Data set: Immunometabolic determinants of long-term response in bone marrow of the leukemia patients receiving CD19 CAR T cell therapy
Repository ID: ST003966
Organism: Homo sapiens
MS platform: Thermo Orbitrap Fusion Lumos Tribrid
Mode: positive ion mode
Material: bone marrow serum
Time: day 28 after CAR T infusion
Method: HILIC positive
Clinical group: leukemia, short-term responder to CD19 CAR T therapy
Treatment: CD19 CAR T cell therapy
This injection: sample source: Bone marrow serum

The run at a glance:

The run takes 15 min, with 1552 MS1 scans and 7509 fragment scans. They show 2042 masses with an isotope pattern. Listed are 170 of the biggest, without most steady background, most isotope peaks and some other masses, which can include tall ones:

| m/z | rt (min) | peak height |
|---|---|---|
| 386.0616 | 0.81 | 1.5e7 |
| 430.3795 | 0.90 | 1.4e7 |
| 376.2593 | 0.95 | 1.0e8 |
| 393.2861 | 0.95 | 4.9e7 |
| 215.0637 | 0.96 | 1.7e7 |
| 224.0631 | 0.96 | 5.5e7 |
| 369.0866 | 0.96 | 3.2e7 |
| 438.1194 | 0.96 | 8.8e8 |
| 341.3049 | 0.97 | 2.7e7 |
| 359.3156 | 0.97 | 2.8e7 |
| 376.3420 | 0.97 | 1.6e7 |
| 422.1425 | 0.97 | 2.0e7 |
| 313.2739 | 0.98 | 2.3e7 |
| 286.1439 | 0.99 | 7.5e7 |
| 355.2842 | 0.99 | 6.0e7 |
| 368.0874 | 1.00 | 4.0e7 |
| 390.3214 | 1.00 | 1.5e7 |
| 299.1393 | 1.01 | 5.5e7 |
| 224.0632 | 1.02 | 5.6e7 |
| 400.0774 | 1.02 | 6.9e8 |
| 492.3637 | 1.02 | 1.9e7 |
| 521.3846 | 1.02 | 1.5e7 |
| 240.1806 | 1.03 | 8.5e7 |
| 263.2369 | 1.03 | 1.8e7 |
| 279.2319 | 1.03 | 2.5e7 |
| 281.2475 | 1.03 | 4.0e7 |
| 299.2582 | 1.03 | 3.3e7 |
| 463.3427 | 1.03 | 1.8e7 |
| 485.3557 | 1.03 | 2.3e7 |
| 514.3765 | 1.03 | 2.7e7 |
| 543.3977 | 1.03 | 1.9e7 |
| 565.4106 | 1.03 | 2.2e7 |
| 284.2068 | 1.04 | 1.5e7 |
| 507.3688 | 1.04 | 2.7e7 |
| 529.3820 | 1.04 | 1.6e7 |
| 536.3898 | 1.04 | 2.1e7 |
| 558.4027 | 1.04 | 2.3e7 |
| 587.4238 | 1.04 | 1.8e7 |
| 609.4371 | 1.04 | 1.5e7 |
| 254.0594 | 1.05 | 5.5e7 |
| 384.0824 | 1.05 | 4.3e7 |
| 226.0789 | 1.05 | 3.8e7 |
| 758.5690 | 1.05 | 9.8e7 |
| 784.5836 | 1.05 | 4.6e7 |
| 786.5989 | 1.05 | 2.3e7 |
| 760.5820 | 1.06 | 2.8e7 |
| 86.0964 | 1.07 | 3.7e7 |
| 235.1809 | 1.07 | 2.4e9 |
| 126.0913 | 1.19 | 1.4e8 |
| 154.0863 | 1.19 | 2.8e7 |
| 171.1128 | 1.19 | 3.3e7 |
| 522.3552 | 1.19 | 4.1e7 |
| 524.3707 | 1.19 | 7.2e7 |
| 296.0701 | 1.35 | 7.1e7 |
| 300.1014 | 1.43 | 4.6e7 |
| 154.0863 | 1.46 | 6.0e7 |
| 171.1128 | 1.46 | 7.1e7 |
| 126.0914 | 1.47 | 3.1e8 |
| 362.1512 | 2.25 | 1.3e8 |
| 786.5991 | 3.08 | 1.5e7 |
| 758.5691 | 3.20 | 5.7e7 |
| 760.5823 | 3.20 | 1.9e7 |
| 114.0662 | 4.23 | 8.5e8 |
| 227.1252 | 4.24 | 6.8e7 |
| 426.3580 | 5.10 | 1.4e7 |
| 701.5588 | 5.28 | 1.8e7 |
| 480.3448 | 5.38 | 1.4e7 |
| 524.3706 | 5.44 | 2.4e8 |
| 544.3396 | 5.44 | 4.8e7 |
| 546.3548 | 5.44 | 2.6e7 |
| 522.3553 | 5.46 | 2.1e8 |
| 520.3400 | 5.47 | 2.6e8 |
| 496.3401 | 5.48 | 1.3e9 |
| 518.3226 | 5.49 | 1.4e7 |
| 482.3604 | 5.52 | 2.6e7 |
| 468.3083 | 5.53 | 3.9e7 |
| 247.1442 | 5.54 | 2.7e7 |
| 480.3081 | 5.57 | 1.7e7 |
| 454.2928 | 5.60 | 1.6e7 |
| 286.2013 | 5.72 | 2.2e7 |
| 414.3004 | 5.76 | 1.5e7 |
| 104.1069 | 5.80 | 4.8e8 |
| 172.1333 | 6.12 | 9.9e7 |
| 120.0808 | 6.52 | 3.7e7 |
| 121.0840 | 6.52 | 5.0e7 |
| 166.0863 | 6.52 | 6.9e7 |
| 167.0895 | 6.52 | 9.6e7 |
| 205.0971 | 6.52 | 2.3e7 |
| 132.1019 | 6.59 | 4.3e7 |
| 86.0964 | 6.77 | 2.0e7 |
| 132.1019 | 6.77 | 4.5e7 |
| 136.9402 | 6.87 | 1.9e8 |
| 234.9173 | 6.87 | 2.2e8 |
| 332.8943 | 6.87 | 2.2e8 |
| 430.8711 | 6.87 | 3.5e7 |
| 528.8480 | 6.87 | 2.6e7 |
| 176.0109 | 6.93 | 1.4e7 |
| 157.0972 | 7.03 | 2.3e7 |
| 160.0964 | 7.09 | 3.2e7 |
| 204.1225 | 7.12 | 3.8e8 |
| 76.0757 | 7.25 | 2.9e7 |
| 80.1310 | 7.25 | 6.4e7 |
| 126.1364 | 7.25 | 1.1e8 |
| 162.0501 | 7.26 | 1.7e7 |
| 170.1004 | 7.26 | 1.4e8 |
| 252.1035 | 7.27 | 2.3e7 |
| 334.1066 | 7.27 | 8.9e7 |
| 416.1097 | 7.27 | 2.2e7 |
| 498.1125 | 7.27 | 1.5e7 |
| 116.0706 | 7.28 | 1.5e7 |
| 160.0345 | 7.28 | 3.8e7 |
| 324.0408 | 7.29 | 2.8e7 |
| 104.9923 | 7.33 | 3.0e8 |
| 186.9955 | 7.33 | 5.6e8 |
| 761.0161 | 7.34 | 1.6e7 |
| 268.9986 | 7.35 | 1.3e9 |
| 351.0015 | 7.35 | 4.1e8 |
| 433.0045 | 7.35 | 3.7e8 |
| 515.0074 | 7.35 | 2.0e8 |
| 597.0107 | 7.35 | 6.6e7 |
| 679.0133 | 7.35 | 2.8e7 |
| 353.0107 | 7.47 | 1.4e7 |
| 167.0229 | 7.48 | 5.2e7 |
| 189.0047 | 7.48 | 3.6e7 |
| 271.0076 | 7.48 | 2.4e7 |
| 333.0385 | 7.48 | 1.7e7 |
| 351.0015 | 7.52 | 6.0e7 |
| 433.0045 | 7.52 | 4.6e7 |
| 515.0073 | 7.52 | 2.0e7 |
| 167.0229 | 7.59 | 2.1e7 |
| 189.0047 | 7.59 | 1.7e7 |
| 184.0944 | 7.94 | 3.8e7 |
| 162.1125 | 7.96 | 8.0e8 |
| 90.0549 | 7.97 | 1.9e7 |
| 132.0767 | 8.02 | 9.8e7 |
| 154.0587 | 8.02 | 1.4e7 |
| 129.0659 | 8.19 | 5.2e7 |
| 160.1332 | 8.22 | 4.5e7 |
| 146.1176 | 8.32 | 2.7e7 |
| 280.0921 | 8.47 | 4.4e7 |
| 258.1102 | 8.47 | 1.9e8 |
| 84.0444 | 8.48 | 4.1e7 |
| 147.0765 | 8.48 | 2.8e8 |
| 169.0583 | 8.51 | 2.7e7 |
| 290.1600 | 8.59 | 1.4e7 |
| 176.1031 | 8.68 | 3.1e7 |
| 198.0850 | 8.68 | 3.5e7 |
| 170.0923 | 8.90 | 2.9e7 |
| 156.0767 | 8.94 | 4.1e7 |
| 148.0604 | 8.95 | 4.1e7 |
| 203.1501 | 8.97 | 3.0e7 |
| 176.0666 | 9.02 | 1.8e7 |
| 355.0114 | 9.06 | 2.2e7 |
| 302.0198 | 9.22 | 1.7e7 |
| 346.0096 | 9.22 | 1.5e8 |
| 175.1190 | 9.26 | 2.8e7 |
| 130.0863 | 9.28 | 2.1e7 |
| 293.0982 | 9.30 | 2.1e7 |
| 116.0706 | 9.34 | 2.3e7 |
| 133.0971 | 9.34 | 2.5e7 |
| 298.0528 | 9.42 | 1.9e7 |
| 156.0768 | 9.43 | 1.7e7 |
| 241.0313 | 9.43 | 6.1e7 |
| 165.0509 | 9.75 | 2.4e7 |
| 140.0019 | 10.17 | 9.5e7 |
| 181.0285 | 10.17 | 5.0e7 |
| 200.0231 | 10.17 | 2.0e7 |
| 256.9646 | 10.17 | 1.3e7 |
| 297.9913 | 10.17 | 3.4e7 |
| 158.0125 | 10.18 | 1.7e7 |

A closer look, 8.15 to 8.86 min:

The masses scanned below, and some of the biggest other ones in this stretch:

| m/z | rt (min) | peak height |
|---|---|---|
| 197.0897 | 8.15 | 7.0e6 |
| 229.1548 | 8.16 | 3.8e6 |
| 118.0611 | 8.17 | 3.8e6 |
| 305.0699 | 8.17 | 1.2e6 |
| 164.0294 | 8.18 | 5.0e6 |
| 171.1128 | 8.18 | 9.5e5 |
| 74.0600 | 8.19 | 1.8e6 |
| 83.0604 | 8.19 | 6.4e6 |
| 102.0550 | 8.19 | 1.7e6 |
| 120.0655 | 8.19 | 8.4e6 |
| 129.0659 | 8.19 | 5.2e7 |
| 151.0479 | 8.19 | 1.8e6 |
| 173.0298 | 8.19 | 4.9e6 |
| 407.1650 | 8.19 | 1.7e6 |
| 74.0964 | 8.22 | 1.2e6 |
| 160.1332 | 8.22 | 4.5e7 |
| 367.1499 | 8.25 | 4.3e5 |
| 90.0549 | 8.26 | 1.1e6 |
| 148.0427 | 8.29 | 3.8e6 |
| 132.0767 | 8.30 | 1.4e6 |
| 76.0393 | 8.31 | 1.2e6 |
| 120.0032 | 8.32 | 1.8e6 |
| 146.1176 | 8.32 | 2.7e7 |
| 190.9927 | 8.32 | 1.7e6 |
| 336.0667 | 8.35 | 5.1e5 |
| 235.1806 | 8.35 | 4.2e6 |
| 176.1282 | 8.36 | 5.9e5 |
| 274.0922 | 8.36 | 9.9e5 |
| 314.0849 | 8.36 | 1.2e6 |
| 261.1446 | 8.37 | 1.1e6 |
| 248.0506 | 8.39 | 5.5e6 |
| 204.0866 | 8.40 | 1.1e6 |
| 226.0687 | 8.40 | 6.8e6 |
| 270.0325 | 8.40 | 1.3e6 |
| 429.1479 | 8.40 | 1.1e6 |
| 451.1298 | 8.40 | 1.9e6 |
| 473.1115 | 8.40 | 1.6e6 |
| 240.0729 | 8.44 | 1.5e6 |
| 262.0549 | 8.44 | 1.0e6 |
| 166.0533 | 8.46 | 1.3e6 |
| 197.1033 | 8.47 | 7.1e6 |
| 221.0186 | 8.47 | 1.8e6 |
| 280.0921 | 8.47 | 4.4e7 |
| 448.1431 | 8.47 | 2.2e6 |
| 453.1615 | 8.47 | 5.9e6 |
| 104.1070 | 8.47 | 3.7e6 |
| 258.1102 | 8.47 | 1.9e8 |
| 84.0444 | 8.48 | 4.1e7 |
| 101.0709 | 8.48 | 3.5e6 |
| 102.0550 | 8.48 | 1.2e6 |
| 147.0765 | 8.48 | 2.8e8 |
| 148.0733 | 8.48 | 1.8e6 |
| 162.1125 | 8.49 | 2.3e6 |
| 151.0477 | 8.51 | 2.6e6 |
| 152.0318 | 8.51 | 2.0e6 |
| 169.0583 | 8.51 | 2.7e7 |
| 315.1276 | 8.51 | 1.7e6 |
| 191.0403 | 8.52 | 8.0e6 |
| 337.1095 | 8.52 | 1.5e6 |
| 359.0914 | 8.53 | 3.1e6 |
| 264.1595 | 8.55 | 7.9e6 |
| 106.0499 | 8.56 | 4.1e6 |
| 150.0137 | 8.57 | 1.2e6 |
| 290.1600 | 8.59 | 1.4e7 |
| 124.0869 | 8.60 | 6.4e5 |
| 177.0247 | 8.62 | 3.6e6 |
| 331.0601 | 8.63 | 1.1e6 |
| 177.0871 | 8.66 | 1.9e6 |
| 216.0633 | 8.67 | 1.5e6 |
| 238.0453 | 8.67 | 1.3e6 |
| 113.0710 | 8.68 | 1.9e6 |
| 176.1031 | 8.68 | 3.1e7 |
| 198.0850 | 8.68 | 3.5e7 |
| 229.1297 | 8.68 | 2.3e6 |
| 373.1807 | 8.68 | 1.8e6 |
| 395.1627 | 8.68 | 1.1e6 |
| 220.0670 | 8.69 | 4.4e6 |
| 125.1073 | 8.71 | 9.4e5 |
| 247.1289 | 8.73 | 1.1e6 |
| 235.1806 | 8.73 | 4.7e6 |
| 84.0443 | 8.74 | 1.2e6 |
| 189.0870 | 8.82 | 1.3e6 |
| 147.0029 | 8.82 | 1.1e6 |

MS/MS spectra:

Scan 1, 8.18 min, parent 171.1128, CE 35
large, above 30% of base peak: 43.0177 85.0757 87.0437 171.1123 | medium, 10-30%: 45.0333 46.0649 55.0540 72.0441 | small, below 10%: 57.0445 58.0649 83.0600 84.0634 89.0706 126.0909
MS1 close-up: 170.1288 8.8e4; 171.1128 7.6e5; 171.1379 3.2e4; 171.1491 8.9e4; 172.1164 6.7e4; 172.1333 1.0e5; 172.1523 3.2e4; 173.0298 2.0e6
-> Tentative composition C8H15N2O2+. This spectrum alone may not be enough to confirm it. Estimated probability 0.84.

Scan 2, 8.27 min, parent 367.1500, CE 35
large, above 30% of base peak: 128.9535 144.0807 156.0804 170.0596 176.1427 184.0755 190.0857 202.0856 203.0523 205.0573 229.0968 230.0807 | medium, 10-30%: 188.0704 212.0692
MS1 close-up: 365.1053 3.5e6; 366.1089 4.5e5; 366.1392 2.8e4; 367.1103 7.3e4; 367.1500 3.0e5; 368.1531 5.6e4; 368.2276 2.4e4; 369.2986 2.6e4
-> Ranked ion formulas (unconfirmed): C17H23N2O7+, score 0.59. If right, neutral C17H22N2O7, [M+H]+. If C17H23N2O7+: fragment formulas: 230.0807 C13H12NO3+, 190.0857 C11H12NO2+, 176.1427 C12H18N+, 156.0804 C11H10N+.

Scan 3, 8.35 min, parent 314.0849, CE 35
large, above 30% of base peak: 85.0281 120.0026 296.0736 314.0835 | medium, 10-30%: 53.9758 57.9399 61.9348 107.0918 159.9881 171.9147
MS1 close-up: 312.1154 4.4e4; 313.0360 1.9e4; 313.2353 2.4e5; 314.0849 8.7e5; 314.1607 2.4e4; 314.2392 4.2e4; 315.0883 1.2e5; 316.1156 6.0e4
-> Fragment formulas: 296.0736 C11H15NNaO7+, 159.9881 C4H2NO6+, 85.0281 C4H5O2+. Tentative composition C11H17NNaO8+.

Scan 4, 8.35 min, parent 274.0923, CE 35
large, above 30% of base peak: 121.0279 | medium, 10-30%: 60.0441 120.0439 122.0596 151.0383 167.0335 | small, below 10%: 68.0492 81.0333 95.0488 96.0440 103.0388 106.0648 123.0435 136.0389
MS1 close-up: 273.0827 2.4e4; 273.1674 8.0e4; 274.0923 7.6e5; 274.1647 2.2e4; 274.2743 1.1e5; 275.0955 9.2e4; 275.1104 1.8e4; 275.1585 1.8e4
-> Fragment formulas: 167.0335 C8H7O4+, 151.0383 C8H7O3+, 121.0279 C7H5O2+, 60.0441 C2H6NO+. [M+H-H2O]+ of C11H17NO8; a weak lead is 5-N-Acetyl-2-deoxy-2,3-didehydro-neuraminic acid, CC(=O)NC1C(O)C=C(C(=O)O)OC1C(O)C(O)CO or something close to it. Estimated probability 0.51.
Ranked candidates: 5-N-Acetyl-2-deoxy-2,3-didehydro-neuraminic acid, CC(=O)NC1C(O)C=C(C(=O)O)OC1C(O)C(O)CO as [M+H-H2O]+ (0.38) | N-acetylneuraminate, CC(=O)NC1C(O)CC(O)(C(=O)O)OC1C(O)C(O)CO as [M+H-2H2O]+ (0.27) | CC(=O)NC1C2CC(O)(OC1C(O)C(O)CO)C(=O)O2 as [M+H-H2O]+ (0.06) | CC1=NC2C(C=C(C(=O)O)OC2C(O)C(O)CO)O1 as [M+H]+ (0.06) | something else (0.23)

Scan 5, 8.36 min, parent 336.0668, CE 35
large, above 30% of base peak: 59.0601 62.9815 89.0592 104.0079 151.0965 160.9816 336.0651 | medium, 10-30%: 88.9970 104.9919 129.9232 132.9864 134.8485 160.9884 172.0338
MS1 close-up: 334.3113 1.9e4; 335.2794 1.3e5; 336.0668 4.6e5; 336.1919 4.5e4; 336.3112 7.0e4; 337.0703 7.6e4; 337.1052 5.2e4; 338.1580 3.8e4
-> Losses from the precursor: C8H13NO5 to 132.9864. By mass alone: 89.0592 C4H9O2+, 59.0601 C2H7N2+.

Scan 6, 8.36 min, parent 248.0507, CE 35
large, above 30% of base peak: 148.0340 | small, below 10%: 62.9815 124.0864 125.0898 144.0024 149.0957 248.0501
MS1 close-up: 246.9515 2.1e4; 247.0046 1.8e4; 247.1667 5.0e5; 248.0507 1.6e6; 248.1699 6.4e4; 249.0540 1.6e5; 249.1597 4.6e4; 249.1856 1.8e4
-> Ranked ion formulas (unconfirmed): C10H15ClNO2S+, score 0.22.

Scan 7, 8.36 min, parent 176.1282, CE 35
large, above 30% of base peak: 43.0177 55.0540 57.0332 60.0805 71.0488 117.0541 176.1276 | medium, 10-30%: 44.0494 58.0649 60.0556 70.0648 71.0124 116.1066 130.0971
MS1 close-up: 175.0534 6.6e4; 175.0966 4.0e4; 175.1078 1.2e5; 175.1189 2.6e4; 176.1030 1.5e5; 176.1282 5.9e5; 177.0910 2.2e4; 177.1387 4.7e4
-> Assigned ions: 71.0488 C4H7O+, 60.0805 C3H10N+, 55.0540 C4H7+. The ion is C8H18NO3+. Estimated probability 1.00.
Ranked candidates for C8H18NO3 [M]+: (4-carboxy-3-hydroxybutyl)-trimethylazanium, C[N+](C)(C)CCC(O)CC(=O)O (0.20) | something else (0.80)

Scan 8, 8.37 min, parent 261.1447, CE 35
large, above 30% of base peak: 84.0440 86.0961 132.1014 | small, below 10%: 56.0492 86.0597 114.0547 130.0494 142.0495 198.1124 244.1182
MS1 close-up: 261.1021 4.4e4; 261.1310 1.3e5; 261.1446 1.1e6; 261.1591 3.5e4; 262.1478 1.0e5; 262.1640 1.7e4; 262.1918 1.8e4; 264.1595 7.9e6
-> Assigned product ions: 132.1014 C6H14NO2+, 86.0961 C5H12N+, 84.0440 C4H6NO+. [M+H]+ of C11H20N2O5; a weak lead is 2-[[(4S)-4-amino-4-carboxybutanoyl]amino]hexanoic acid, CCCCC(NC(=O)CCC(N)C(=O)O)C(=O)O or something close to it. Estimated probability 0.51. Likely class: Carboxylic acids and derivatives.

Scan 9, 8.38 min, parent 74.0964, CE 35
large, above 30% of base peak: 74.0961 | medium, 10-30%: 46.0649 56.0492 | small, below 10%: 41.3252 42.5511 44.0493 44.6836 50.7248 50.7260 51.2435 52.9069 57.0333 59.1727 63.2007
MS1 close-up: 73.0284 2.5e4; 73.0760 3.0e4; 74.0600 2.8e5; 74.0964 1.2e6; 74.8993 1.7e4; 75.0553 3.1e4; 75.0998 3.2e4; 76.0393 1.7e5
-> Assigned product ions: 46.0649 C2H8N+, 44.0493 C2H6N+. The ion is C4H12N+.

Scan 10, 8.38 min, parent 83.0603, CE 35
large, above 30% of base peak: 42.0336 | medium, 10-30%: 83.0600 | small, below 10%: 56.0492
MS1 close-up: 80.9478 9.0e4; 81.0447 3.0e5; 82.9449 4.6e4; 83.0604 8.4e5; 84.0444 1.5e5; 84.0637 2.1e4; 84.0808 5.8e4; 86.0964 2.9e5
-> The ion is C4H7N2+. Estimated probability 0.99.

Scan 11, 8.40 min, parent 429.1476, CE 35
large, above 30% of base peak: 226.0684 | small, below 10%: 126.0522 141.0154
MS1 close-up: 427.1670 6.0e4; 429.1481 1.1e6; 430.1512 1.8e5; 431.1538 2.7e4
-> Fragment formulas: 226.0684 C8H13NNaO5+, 141.0154 C4H6NaO4+. Tentative composition C16H26N2NaO10+. Estimated probability 0.64.

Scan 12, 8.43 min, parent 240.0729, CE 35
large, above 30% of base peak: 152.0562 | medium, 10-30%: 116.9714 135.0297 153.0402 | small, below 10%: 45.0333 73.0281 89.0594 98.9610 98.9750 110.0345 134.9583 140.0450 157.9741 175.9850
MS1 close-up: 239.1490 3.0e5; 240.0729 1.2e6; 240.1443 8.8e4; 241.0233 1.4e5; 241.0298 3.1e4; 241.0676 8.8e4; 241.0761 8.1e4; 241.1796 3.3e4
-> Likely 9-Carboxymethoxymethylguanine, Nc1nc2c(ncn2COCC(=O)O)c(=O)[nH]1 or a close isomer (C8H9N5O4, [M+H]+). Estimated probability 0.75. Likely class: Imidazopyrimidines.
Ranked candidates for C8H9N5O4 [M+H]+: 9-Carboxymethoxymethylguanine, Nc1nc2c(ncn2COCC(=O)O)c(=O)[nH]1 (0.33) | something else (0.67)

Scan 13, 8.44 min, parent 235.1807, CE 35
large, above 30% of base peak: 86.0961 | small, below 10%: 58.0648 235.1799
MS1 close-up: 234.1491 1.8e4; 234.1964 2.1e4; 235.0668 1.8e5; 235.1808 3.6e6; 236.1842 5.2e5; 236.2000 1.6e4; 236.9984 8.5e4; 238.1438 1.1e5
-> Assigned ions: 86.0961 C5H12N+, 58.0648 C3H8N+. Ion C14H23N2O+, likely [M+H]+ of C14H22N2O; structure open. Estimated probability 0.99.

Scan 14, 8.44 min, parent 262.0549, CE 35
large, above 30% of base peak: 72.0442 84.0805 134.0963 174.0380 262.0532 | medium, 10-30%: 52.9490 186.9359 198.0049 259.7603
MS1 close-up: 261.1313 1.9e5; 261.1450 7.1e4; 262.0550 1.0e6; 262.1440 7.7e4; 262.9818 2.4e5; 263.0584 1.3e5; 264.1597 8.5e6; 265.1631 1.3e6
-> Appears at about the same time as scan 12, and together they fit one molecule, C8H9N5O4, as [M+H]+ there and [M+Na]+ here. So this ion is probably C8H9N5NaO4+.

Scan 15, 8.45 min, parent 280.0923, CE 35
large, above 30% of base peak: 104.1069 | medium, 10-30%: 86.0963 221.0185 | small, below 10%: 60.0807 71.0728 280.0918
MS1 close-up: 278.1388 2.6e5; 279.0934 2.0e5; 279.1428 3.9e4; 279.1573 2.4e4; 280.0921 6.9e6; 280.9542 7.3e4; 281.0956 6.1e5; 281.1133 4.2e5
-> C8H20NO6P, seen as [M+Na]+. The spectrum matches Glycero-3-phosphocholine, [N+](C)(C)(C)CCOP(=O)([O-])OCC(O)CO (MSI level 2). Belongs to Lipids and lipid-like molecules > Glycerophospholipids.

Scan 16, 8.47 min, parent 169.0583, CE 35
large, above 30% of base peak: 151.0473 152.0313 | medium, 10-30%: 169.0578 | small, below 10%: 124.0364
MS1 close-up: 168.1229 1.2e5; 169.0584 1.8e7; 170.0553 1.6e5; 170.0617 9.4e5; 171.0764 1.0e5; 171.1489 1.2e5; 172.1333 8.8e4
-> Fragment formulas: 152.0313 C5H7NNaO3+, 151.0473 C5H8N2NaO2+, 124.0364 C4H7NNaO2+. [M+Na]+ of C5H10N2O3, probably Glutamine, NC(=O)CCC(N)C(=O)O. Estimated probability 0.81. Likely class: Carboxylic acids and derivatives.
Ranked candidates for C5H10N2O3 [M+Na]+: Glutamine, NC(=O)CCC(N)C(=O)O (0.81) | something else (0.19)

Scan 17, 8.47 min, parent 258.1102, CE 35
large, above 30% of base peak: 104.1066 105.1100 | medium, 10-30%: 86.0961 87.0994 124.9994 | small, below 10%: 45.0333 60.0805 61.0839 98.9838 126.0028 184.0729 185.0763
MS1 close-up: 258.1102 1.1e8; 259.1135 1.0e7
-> Comes out with scan 15, and together they fit one molecule, C8H20NO6P, as [M+Na]+ there and [M+H]+ here. The ion is then C8H21NO6P+.

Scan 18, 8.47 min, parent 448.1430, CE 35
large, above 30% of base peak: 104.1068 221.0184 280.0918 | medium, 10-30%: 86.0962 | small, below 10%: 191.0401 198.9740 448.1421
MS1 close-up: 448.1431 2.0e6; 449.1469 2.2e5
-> By mass alone: 104.1068 C5H14NO+, 86.0962 C5H12N+.

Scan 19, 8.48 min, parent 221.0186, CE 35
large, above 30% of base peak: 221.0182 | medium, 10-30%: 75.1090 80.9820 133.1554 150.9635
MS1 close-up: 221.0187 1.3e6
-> Elutes with scan 15, whose fragments include this mass, so it may be a piece formed before the scan. From this scan alone: The ion is C5H11NaO6P+. Possibly formed in the source.

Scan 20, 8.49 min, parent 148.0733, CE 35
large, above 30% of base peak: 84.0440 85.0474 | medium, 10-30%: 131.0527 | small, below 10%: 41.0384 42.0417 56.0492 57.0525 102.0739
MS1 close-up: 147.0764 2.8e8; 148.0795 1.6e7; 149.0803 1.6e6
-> By mass alone: 84.0440 C4H6NO+, 56.0492 C3H6N+. The spectrum may be mixed.

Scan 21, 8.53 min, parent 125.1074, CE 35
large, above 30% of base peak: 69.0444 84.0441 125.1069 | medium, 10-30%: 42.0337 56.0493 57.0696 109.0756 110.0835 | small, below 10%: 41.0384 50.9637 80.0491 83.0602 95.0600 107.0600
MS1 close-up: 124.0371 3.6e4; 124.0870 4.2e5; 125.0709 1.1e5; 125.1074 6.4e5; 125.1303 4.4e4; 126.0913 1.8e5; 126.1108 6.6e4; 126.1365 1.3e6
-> Assigned product ions: 109.0756 C6H9N2+, 69.0444 C3H5N2+, 57.0696 C4H9+, 42.0337 C2H4N+. The ion is C7H13N2+. Estimated probability 1.00. Likely class: Azoles.

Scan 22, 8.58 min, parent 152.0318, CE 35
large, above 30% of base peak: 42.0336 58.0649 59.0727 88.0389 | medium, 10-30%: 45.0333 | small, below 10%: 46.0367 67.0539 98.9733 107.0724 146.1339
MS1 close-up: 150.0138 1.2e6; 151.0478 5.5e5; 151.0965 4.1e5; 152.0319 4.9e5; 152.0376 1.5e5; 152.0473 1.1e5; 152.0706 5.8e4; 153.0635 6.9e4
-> Comes out with scan 16, whose fragments include this mass, so it may be a piece broken off in the ion source. From this scan alone: The ion is C5H7NNaO3+. This ion alone may not settle the call. Estimated probability 0.95.

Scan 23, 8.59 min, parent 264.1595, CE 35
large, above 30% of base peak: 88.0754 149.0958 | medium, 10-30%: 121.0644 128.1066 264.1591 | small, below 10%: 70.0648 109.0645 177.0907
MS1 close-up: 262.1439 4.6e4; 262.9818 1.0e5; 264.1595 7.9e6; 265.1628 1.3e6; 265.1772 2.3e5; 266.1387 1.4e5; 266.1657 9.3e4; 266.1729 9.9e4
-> Assigned product ions: 149.0958 C10H13O+, 128.1066 C7H14NO+, 121.0644 C8H9O+, 109.0645 C7H9O+, 88.0754 C4H10NO+, 70.0648 C4H8N+. The ion is C15H22NO3+. Estimated probability 1.00. Likely class: Organooxygen compounds.

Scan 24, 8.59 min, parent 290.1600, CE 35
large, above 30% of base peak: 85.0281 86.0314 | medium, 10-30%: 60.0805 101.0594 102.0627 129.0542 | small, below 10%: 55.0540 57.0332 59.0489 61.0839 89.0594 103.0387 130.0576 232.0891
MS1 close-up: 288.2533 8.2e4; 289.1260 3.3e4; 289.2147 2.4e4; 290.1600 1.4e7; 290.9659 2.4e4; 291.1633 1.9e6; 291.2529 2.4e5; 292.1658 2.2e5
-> Fragment formulas: 129.0542 C6H9O3+, 101.0594 C5H9O2+, 85.0281 C4H5O2+, 60.0805 C3H10N+, 57.0332 C3H5O+, 55.0540 C4H7+. Fragments are those of a acylcarnitine. Mass fits CAR 6:1;O2, C13H23NO6, as [M+H]+.

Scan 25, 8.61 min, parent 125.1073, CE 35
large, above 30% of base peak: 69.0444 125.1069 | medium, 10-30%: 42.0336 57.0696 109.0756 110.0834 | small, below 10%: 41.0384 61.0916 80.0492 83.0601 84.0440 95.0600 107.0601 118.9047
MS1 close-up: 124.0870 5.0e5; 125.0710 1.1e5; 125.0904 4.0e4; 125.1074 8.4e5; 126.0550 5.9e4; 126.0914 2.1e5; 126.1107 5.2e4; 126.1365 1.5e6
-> Peaks explained: 109.0756 C6H9N2+, 69.0444 C3H5N2+, 57.0696 C4H9+, 42.0336 C2H4N+. The ion is C7H13N2+. Estimated probability 1.00. Likely class: Azoles.

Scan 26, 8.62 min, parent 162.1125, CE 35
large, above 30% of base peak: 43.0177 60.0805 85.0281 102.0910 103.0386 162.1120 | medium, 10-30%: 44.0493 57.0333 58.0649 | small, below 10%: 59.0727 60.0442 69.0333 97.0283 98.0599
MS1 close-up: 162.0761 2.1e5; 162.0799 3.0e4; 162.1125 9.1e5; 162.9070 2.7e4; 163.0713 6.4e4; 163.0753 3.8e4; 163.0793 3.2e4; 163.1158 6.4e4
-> Peaks explained: 103.0386 C4H7O3+, 60.0805 C3H10N+, 43.0177 C2H3O+. The ion is C7H16NO3+. Estimated probability 1.00. Likely class: Organonitrogen compounds.

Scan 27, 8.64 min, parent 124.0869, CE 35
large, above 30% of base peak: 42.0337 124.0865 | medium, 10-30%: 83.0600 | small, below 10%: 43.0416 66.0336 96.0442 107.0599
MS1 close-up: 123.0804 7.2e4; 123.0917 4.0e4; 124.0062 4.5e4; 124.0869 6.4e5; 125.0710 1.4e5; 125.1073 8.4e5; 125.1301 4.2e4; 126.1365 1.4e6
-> Fragments: 83.0600 C4H7N2+, 42.0337 C2H4N+. The ion is C6H10N3+. Estimated probability 0.98.

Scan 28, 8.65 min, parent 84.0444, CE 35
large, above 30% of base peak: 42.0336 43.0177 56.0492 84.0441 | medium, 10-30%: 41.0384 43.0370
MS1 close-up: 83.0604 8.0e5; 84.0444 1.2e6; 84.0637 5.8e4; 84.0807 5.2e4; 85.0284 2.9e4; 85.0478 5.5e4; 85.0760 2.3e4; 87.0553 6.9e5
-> Fragments: 43.0177 C2H3O+, 42.0336 C2H4N+. The ion is C4H6NO+. Possibly formed in the source. Estimated probability 0.97.

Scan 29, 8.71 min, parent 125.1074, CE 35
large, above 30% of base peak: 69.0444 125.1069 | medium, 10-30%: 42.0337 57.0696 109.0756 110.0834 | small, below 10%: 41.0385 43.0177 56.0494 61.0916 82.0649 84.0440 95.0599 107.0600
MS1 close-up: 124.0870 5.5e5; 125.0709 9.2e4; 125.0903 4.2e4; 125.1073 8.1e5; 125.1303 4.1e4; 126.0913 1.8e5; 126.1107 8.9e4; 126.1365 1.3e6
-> Fragment formulas: 109.0756 C6H9N2+, 69.0444 C3H5N2+, 57.0696 C4H9+. The ion is C7H13N2+. Estimated probability 1.00. Likely class: Azoles.

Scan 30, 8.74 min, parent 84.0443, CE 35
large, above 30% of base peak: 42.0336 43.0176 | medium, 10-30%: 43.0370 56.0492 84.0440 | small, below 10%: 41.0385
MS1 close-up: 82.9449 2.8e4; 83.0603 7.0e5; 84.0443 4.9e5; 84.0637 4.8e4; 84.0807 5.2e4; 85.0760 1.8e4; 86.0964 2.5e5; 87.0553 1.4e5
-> Assigned ions: 56.0492 C3H6N+, 43.0176 C2H3O+, 42.0336 C2H4N+, 41.0385 C3H5+. The ion is C4H6NO+. Possibly formed in the source. Estimated probability 0.97.

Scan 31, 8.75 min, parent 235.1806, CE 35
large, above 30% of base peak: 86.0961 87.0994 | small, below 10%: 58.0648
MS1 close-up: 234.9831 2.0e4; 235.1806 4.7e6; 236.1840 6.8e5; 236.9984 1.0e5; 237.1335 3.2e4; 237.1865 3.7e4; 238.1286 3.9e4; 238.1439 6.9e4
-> Assigned product ions: 86.0961 C5H12N+, 58.0648 C3H8N+. Ion C14H23N2O+, likely [M+H]+ of C14H22N2O; structure open. Estimated probability 0.99. Likely class: Benzene and substituted derivatives.

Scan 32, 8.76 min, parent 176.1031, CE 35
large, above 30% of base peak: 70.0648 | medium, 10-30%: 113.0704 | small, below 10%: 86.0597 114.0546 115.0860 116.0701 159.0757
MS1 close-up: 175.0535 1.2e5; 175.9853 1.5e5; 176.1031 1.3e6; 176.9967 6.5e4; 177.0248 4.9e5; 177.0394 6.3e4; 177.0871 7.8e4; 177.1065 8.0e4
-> Citrulline, C6H13N3O3, [M+H]+, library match (level 2). SMILES NC(=O)NCCCC(N)C(=O)O. (Organic acids and derivatives > Carboxylic acids and derivatives)

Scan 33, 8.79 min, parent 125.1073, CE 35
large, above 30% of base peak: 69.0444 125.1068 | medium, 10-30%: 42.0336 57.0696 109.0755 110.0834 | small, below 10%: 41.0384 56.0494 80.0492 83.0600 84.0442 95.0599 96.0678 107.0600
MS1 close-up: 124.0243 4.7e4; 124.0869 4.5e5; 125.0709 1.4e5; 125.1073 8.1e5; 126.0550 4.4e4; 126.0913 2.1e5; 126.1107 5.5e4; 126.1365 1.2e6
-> Fragment formulas: 109.0755 C6H9N2+, 69.0444 C3H5N2+. The ion is C7H13N2+. Estimated probability 1.00. Likely class: Azoles.

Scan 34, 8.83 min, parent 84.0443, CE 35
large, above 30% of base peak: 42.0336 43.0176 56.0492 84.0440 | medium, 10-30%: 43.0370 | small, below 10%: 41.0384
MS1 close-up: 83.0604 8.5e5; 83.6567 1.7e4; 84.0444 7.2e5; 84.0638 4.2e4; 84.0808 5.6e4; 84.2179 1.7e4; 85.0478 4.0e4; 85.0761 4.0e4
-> Assigned product ions: 56.0492 C3H6N+, 43.0176 C2H3O+, 42.0336 C2H4N+, 41.0384 C3H5+. The ion is C4H6NO+. Estimated probability 0.97.

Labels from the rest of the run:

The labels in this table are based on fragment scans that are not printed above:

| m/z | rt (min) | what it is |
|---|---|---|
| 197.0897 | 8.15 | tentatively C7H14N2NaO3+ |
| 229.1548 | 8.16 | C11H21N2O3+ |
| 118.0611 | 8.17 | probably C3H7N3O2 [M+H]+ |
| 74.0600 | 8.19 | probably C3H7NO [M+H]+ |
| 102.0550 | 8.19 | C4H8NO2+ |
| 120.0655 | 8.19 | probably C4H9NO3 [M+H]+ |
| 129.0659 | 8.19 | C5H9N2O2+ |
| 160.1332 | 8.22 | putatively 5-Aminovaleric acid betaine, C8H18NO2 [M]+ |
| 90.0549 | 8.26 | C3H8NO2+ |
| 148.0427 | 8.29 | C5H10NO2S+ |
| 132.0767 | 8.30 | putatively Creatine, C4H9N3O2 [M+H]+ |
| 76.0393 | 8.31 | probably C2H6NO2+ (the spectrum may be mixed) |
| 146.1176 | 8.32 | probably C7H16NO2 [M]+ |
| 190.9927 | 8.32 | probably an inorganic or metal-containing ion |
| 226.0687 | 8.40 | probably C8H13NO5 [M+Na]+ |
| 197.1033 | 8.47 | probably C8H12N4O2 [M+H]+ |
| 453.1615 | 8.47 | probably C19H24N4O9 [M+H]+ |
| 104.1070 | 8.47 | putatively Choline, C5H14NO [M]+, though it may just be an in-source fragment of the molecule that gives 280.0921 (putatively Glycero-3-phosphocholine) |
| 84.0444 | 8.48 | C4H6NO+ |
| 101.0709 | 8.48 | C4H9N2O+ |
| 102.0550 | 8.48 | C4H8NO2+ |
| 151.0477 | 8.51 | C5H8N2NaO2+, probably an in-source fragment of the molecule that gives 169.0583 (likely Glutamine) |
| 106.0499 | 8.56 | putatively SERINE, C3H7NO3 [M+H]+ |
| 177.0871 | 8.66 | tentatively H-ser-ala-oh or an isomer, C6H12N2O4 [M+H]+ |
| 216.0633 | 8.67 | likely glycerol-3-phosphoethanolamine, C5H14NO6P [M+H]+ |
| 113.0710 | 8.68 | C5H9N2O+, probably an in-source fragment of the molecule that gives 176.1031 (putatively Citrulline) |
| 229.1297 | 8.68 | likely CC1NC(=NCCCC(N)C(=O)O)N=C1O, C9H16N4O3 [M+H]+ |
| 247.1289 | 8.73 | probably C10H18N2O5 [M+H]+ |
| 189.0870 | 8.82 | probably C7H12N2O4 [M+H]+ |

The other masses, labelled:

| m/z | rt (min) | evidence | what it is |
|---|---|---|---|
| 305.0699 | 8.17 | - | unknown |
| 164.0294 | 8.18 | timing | probably [M+2Na-H]+ of the molecule that gives 120.0655 (C4H9NO3) |
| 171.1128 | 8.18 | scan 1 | tentatively C8H15N2O2+ |
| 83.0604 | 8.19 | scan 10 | C4H7N2+ |
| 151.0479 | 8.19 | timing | probably [M+Na]+ of the molecule that gives 129.0659 (C5H8N2O2) |
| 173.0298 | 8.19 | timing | probably [M+2Na-H]+ of the molecule that gives 129.0659 (C5H8N2O2) |
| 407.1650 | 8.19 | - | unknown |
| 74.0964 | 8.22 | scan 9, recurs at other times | probably C4H12N+ (perhaps background, or a peak's tail) |
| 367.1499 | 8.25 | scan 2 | unknown |
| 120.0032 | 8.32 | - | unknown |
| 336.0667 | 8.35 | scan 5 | unknown |
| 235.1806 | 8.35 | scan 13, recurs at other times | probably C14H22N2O [M+H]+ (perhaps background, or a peak's tail) |
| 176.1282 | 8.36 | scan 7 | C8H18NO3+ |
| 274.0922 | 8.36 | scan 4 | tentatively 5-N-Acetyl-2-deoxy-2,3-didehydro-neuraminic acid or an isomer, C11H17NO8 [M+H-H2O]+ |
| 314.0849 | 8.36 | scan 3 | tentatively C11H17NNaO8+ |
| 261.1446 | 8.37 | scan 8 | tentatively 2-[[(4S)-4-amino-4-carboxybutanoyl]amino]hexanoic acid or an isomer, C11H20N2O5 [M+H]+ |
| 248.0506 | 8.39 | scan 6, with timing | probably [M+2Na-H]+ of the molecule that gives 226.0687 (C8H13NO5) |
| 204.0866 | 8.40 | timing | probably [M+H]+ of the molecule that gives 226.0687 (C8H13NO5) |
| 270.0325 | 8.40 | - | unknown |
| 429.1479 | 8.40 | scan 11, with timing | probably [2M+Na]+ of the molecule that gives 226.0687 (C8H13NO5) |
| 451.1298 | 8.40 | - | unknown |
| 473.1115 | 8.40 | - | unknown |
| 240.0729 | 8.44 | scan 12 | likely 9-Carboxymethoxymethylguanine or an isomer, C8H9N5O4 [M+H]+ |
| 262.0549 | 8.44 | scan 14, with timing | probably [M+Na]+ of the molecule that gives 240.0729 (likely 9-Carboxymethoxymethylguanine or an isomer) |
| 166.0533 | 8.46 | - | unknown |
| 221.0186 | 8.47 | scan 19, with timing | C5H11NaO6P+, probably an in-source fragment of the molecule that gives 280.0921 (putatively Glycero-3-phosphocholine) |
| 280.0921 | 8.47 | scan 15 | putatively Glycero-3-phosphocholine, C8H20NO6P [M+Na]+ |
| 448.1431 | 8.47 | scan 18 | unknown |
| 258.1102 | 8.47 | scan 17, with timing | probably [M+H]+ of the molecule that gives 280.0921 (putatively Glycero-3-phosphocholine) |
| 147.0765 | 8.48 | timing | probably [M+H]+ of the molecule that gives 169.0583 (likely Glutamine) |
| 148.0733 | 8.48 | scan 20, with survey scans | probably an isotope peak of 147.0765 |
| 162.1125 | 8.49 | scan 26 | C7H16NO3+ |
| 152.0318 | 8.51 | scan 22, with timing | C5H7NNaO3+, probably an in-source fragment of the molecule that gives 169.0583 (likely Glutamine) |
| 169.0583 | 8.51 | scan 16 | likely Glutamine, C5H10N2O3 [M+Na]+ |
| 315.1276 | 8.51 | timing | probably [2M+Na]+ of the molecule that gives 169.0583 (likely Glutamine) |
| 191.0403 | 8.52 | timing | probably [M+2Na-H]+ of the molecule that gives 169.0583 (likely Glutamine) |
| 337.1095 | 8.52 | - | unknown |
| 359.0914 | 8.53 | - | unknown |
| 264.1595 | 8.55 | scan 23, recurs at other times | C15H22NO3+ (perhaps background, or a peak's tail) |
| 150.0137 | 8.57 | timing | probably [M+2Na-H]+ of the molecule that gives 106.0499 (putatively SERINE) |
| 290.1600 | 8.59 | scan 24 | CAR 6:1;O2, C13H23NO6 [M+H]+ |
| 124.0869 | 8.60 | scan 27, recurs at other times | C6H10N3+ (perhaps background, or a peak's tail) |
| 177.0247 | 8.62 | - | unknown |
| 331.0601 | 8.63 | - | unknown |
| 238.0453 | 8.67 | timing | probably [M+Na]+ of the molecule that gives 216.0633 (likely glycerol-3-phosphoethanolamine) |
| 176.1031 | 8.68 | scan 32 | putatively Citrulline, C6H13N3O3 [M+H]+ |
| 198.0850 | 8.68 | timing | probably [M+Na]+ of the molecule that gives 176.1031 (putatively Citrulline) |
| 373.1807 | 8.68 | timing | probably [2M+Na]+ of the molecule that gives 176.1031 (putatively Citrulline) |
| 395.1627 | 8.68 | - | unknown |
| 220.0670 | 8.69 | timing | probably [M+2Na-H]+ of the molecule that gives 176.1031 (putatively Citrulline) |
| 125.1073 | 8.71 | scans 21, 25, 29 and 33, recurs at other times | C7H13N2+ (perhaps background, or a peak's tail) |
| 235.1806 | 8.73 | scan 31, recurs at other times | probably C14H22N2O [M+H]+ (perhaps background, or a peak's tail) |
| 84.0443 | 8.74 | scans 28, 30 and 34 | C4H6NO+ |
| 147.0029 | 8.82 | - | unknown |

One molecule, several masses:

- At 8.19 min, 2 masses probably come from one molecule, C4H9NO3: 120.0655 [M+H]+ and 164.0294 [M+2Na-H]+.
- At 8.19 min, 3 masses probably come from one molecule, C5H8N2O2: 129.0659 [M+H]+, 151.0479 [M+Na]+ and 173.0298 [M+2Na-H]+.
- At 8.40 min, 4 masses probably come from one molecule, C8H13NO5: 226.0687 [M+Na]+, 204.0866 [M+H]+, 248.0506 [M+2Na-H]+ and 429.1479 [2M+Na]+.
- At 8.44 min, 2 masses probably come from one molecule, likely 9-Carboxymethoxymethylguanine or an isomer (C8H9N5O4): 240.0729 [M+H]+ and 262.0549 [M+Na]+.
- At 8.47 min, 3 masses probably come from one molecule, putatively Glycero-3-phosphocholine (C8H20NO6P): 280.0921 [M+Na]+, 258.1102 [M+H]+ and 221.0186 fragment.
- At 8.51 min, 6 masses probably come from one molecule, likely Glutamine (C5H10N2O3): 169.0583 [M+Na]+, 147.0765 [M+H]+, 191.0403 [M+2Na-H]+, 315.1276 [2M+Na]+, 151.0477 fragment and 152.0318 fragment.
- At 8.56 min, 2 masses probably come from one molecule, putatively SERINE (C3H7NO3): 106.0499 [M+H]+ and 150.0137 [M+2Na-H]+.
- At 8.67 min, 2 masses probably come from one molecule, likely glycerol-3-phosphoethanolamine (C5H14NO6P): 216.0633 [M+H]+ and 238.0453 [M+Na]+.
- At 8.68 min, 5 masses probably come from one molecule, putatively Citrulline (C6H13N3O3): 176.1031 [M+H]+, 198.0850 [M+Na]+, 220.0670 [M+2Na-H]+, 373.1807 [2M+Na]+ and 113.0710 fragment.